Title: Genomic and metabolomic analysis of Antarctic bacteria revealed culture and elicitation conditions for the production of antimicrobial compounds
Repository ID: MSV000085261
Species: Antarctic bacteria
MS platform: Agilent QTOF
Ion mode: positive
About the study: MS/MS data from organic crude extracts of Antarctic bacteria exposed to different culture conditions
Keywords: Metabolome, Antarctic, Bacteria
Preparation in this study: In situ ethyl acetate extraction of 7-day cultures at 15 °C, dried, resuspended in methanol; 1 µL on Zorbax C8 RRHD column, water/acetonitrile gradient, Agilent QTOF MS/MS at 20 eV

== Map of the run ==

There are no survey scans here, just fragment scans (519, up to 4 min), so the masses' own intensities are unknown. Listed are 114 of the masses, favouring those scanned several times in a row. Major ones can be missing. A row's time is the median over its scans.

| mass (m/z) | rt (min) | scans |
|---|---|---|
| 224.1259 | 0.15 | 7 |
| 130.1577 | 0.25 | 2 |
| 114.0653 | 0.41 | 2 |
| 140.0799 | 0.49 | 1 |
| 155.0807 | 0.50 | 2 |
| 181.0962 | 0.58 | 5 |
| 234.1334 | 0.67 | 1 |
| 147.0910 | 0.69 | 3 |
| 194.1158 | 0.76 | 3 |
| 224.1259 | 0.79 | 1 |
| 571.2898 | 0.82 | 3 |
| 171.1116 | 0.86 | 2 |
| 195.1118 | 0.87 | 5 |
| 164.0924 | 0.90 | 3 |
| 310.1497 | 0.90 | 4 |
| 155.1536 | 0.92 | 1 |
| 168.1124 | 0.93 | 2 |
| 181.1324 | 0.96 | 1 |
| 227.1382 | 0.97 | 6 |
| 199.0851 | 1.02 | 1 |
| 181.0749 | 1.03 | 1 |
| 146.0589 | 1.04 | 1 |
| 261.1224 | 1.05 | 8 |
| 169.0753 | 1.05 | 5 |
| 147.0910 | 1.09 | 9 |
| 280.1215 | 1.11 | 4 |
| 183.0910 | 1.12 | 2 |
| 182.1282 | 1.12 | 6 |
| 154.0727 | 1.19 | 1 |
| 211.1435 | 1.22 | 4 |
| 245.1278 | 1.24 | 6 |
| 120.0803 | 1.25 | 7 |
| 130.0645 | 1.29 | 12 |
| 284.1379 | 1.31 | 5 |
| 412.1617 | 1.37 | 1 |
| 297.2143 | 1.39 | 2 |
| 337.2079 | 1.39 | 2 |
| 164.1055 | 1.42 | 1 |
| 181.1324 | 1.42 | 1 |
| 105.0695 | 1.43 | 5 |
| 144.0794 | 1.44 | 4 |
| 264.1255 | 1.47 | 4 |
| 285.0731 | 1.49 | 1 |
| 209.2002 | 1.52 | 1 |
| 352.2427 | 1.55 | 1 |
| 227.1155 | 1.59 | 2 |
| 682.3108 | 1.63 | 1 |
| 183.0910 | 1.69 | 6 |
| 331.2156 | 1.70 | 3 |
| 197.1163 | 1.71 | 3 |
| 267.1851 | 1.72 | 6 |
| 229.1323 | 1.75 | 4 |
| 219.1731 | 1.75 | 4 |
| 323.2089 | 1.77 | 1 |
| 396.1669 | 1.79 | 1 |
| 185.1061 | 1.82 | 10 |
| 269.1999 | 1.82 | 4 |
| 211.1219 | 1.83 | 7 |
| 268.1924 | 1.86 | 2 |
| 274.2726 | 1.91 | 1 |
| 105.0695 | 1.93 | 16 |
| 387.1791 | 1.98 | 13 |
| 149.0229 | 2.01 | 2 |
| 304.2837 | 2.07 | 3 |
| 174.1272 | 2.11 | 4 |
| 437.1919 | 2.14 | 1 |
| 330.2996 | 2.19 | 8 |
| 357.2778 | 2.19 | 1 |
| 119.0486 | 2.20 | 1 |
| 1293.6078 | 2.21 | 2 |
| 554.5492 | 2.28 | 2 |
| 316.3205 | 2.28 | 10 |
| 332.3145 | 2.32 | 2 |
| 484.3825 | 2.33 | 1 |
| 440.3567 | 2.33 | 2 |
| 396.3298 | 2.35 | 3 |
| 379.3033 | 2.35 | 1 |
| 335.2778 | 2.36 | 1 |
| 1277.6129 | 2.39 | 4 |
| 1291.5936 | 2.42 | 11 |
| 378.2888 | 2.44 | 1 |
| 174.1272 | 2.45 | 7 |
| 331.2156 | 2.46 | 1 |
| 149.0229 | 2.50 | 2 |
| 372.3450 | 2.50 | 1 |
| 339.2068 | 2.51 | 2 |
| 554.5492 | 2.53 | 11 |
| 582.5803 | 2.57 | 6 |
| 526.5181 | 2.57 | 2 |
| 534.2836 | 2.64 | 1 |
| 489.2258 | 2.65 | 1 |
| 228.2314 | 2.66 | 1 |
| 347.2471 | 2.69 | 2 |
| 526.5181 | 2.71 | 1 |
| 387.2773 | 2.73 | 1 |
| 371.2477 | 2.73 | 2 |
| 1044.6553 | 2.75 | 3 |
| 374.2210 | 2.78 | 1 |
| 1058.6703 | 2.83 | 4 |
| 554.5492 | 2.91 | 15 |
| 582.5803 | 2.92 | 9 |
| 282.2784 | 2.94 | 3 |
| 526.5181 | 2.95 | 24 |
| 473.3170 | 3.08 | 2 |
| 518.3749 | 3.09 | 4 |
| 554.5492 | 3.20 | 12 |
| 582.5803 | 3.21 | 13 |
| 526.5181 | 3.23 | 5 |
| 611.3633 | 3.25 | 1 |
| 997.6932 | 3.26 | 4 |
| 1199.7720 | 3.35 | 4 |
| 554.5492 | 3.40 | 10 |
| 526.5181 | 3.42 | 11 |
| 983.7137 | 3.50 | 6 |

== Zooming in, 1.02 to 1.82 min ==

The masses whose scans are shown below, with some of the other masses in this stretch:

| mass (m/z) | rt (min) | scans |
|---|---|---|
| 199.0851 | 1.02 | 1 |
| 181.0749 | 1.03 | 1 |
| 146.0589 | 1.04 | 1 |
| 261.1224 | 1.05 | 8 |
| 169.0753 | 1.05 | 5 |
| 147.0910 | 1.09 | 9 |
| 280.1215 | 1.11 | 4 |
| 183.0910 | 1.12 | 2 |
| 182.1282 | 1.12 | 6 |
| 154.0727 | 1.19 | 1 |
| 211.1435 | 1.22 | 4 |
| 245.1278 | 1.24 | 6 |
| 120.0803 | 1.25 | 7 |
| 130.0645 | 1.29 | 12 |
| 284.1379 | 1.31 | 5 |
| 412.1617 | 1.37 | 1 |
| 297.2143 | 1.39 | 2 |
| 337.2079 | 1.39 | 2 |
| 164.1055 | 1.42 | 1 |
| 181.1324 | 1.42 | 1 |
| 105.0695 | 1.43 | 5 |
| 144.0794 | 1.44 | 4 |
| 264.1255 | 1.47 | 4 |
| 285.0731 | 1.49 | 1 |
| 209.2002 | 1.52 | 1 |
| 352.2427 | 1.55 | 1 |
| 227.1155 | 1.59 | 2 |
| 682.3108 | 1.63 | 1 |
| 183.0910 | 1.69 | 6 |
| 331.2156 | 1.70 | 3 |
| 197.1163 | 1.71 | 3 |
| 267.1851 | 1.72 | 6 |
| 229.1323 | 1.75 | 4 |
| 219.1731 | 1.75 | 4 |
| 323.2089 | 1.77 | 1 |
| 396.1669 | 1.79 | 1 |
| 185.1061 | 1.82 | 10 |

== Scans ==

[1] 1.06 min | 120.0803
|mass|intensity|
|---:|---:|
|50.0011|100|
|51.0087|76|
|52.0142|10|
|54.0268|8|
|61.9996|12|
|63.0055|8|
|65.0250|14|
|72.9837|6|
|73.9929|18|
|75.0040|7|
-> The ion is C8H10N+. Confidence 0.99.
Peaks: 50.0011 C3N+

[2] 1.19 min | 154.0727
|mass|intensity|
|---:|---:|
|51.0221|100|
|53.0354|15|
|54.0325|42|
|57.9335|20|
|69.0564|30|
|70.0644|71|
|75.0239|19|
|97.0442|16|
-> Formula: undetermined. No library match.

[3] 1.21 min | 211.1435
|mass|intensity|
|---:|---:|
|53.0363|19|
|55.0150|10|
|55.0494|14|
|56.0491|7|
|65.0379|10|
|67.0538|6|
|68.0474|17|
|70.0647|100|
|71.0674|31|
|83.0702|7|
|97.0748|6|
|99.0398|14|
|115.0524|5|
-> Likely formula C11H18N2O2 ([M+H]+, ion C11H19N2O2+). This scan alone may not settle the call. Confidence 0.84.
Possible structures for C11H18N2O2 [M+H]+ (probability): Cyclo(proline-leucine), CC(C)CC1NC(=O)C2CCCN2C1=O 0.19 | something else 0.81
Peaks: 115.0524 C9H7+ | 97.0748 C5H9N2+ | 70.0647 C4H8N+ | 67.0538 C5H7+ | 65.0379 C5H5+ | 56.0491 C3H6N+

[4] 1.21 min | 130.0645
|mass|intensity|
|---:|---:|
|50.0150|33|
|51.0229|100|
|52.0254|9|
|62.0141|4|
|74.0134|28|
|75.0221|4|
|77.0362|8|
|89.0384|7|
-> Putatively Quinoline (C9H7N, [M+H]+): c1ccc2ncccc2c1.
Peaks: 51.0229 C4H3+

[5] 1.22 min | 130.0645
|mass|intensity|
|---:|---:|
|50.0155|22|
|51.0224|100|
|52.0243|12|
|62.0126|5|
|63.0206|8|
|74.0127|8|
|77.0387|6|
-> Putatively Quinoline (C9H7N, [M+H]+): c1ccc2ncccc2c1 Stereochemistry is not determined.
Peaks: 77.0387 C6H5+ phenyl | 51.0224 C4H3+

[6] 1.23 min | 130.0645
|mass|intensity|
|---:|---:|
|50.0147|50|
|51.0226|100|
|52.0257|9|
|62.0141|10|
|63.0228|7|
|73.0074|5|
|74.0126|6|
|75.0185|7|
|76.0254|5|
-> Level 2: Quinoline | C9H7N | [M+H]+ | c1ccc2ncccc2c1.
Peaks: 63.0228 C5H3+ | 51.0226 C4H3+

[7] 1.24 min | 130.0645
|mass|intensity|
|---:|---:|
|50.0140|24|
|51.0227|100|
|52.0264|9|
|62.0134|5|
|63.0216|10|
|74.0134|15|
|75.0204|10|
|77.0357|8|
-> C9H7N, seen as [M+H]+. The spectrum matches Quinoline, c1ccc2ncccc2c1 (MSI level 2).
Peaks: 63.0216 C5H3+ | 51.0227 C4H3+

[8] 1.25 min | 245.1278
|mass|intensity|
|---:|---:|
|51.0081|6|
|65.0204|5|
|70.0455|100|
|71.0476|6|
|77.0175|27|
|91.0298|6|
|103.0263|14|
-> Ion formula probably C14H17N2O2+. This scan alone may not settle the call. Much of the strong signal is not assigned to this ion.

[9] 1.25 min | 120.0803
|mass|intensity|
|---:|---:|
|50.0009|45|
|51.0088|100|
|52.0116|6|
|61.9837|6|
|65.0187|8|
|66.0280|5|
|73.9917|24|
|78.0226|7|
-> The ion is C8H10N+. Confidence 0.99.
Peaks: 50.0009 C3N+

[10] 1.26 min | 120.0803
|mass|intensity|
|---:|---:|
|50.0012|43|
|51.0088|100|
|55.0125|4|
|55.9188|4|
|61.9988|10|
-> The ion is C8H10N+. Confidence 0.99.
Peaks: 50.0012 C3N+

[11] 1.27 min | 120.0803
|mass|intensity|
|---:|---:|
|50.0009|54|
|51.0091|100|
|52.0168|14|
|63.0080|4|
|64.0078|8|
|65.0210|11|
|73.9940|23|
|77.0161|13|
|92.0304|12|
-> The ion is C8H10N+. Confidence 0.99.
Peaks: 52.0168 C3H2N+ | 50.0009 C3N+

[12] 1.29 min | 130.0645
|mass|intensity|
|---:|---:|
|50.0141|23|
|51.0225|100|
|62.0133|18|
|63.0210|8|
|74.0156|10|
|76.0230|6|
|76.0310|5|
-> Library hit: Quinoline; C9H7N; [M+H]+; c1ccc2ncccc2c1. A positional isomer or stereoisomer could give the same spectrum.
Peaks: 51.0225 C4H3+

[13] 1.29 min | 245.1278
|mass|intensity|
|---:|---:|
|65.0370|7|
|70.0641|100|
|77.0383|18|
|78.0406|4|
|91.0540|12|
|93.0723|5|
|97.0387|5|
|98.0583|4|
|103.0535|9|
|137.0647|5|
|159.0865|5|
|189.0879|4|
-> The ion is C14H17N2O2+. Confidence 1.00.
Peaks: 103.0535 C8H7+ | 98.0583 C5H8NO+ | 97.0387 C4H5N2O+ | 91.0540 C7H7+ | 77.0383 C6H5+ | 70.0641 C4H8N+ | 65.0370 C5H5+

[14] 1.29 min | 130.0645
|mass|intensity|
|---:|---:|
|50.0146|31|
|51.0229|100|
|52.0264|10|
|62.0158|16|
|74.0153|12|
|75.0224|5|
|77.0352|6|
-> Neutral formula C9H7N ([M+H]+); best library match Quinoline, SMILES c1ccc2ccccc2n1. Isomers are not excluded.
Peaks: 51.0229 C4H3+

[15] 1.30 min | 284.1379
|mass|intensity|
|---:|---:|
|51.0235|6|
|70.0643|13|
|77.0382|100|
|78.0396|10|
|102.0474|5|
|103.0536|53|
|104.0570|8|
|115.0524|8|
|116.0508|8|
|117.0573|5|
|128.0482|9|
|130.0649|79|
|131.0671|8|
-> Level 3: C16H17N3O2 | [M+H]+ | cyclo(L-Trp-L-Pro) or isomer | N12CCCC1C(=O)NC(Cc1c[nH]c3ccccc13)C2=O.
Peaks: 130.0649 C9H8N+ | 128.0482 C9H6N+ | 115.0524 C9H7+ | 103.0536 C8H7+ | 77.0382 C6H5+ | 70.0643 C4H8N+ | 51.0235 C4H3+

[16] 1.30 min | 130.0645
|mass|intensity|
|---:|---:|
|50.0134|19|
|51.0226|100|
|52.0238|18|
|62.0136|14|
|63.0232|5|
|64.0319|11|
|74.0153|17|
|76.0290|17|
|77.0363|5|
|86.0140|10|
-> Level 3: C9H7N | [M+H]+ | Quinoline or isomer | c1ccc2ncccc2c1.
Peaks: 63.0232 C5H3+ | 51.0226 C4H3+

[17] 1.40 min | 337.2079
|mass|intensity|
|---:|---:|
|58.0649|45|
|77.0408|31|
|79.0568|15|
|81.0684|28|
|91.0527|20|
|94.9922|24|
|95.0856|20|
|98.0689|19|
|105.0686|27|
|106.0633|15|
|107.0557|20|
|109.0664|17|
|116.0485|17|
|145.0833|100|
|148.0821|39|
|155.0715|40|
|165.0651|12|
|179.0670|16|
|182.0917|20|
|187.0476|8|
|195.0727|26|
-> Fragments with one fitting formula: 95.0856 C7H11+, 58.0649 C3H8N+. Formula: undetermined. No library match.

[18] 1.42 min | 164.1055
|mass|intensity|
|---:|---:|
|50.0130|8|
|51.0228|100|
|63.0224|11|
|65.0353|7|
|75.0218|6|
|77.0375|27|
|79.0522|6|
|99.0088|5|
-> The ion is C10H14NO+. Confidence 1.00.
Peaks: 77.0375 C6H5+ | 63.0224 C5H3+ | 51.0228 C4H3+

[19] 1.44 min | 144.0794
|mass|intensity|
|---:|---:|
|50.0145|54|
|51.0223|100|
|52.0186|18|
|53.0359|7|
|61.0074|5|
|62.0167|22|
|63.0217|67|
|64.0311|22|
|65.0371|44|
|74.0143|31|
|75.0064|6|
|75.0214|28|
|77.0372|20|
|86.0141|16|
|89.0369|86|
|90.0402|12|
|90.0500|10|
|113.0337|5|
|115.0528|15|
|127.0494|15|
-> The ion is C10H10N+. Confidence 1.00.
Peaks: 115.0528 C9H7+ | 89.0369 C7H5+ | 77.0372 C6H5+ | 65.0371 C5H5+ | 63.0217 C5H3+ | 52.0186 C3H2N+ | 51.0223 C4H3+

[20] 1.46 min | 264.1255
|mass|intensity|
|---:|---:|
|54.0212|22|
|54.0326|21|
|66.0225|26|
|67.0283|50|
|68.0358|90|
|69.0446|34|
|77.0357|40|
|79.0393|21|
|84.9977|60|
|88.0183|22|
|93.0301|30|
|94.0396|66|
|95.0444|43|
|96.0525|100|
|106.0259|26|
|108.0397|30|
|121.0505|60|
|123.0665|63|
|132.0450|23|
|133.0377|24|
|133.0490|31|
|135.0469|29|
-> Fragments with one fitting formula: 69.0446 C3H5N2+, 67.0283 C3H3N2+, 54.0326 C3H4N+. Formula: undetermined. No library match.

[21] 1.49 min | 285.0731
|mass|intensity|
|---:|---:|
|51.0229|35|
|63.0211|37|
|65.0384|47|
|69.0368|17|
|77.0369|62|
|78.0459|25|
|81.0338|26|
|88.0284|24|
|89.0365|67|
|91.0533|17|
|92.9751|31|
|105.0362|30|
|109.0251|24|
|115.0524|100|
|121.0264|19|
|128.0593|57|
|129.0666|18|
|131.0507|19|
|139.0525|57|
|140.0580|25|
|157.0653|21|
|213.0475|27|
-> Fragments with one fitting formula: 51.0229 C4H3+. Formula: undetermined. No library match.

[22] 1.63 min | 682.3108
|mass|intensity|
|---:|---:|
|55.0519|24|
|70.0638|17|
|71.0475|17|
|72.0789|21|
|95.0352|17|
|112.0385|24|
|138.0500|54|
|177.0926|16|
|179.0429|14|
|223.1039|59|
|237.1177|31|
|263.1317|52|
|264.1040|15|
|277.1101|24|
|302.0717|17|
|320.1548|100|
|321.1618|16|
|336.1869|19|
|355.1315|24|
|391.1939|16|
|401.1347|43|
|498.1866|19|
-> Fragments with one fitting formula: 72.0789 C4H10N+, 70.0638 C4H8N+. Formula: undetermined. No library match.

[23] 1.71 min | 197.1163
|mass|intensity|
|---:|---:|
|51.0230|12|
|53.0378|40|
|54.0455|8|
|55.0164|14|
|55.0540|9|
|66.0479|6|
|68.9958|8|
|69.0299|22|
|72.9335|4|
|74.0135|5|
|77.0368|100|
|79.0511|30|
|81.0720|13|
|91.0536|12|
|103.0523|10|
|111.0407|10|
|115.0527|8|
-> The ion is C11H17O3+. Confidence 0.99.
Peaks: 115.0527 C9H7+ | 103.0523 C8H7+ | 91.0536 C7H7+ | 77.0368 C6H5+ | 68.9958 C3HO2+ | 55.0540 C4H7+ | 55.0164 C3H3O+ | 53.0378 C4H5+ | 51.0230 C4H3+

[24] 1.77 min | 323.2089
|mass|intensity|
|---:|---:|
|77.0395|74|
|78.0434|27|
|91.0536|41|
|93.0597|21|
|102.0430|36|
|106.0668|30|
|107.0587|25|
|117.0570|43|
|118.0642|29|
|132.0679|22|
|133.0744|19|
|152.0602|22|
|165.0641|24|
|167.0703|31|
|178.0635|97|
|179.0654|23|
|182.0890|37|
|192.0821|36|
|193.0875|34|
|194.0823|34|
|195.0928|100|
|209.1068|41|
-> Formula candidates: C21H27N2O+ 0.37. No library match.

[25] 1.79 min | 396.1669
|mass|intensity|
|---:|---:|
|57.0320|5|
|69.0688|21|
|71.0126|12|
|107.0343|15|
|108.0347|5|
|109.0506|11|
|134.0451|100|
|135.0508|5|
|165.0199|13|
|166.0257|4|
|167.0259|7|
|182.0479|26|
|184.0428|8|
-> Fragments with one fitting formula: 71.0126 C3H3O2+, 69.0688 C5H9+. Formula: undetermined. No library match.

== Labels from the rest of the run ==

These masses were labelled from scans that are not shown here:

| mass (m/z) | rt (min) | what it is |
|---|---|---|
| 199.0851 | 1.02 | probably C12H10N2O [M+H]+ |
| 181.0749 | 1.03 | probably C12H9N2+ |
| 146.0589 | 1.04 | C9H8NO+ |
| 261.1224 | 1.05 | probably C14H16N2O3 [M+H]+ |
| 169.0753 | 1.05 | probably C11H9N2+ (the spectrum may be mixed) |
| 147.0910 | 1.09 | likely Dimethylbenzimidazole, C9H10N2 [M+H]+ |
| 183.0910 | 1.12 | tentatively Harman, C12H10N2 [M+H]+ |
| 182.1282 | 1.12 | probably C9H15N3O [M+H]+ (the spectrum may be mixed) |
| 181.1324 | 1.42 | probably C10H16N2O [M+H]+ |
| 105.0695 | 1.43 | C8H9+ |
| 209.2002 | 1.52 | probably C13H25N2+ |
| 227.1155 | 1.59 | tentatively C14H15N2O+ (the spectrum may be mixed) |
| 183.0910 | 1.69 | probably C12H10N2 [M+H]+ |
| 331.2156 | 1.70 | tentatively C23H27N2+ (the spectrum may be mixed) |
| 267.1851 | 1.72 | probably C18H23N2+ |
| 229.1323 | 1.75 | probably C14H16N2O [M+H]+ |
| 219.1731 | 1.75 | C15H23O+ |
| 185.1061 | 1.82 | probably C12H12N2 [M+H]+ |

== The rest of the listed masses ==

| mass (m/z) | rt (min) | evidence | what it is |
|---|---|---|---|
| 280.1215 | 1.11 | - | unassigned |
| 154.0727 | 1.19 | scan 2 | unassigned |
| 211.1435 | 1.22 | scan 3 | probably C11H18N2O2 [M+H]+ |
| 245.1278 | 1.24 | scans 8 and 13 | tentatively C14H17N2O2+ (the spectrum may be mixed) |
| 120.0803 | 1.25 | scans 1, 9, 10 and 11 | C8H10N+ |
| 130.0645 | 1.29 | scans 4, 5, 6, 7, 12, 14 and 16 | putatively Quinoline, C9H7N [M+H]+ |
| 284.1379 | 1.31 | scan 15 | tentatively cyclo(L-Trp-L-Pro) or an isomer, C16H17N3O2 [M+H]+ |
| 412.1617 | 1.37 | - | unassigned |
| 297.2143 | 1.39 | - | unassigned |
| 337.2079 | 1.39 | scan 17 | unassigned |
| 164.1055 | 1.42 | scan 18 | C10H14NO+ |
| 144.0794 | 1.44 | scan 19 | C10H10N+ |
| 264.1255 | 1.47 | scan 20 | unassigned |
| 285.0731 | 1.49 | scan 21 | unassigned |
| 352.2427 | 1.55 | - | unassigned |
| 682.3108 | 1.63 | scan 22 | unassigned |
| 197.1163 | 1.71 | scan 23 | C11H17O3+ |
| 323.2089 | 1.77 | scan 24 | unassigned |
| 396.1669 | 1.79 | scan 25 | unassigned |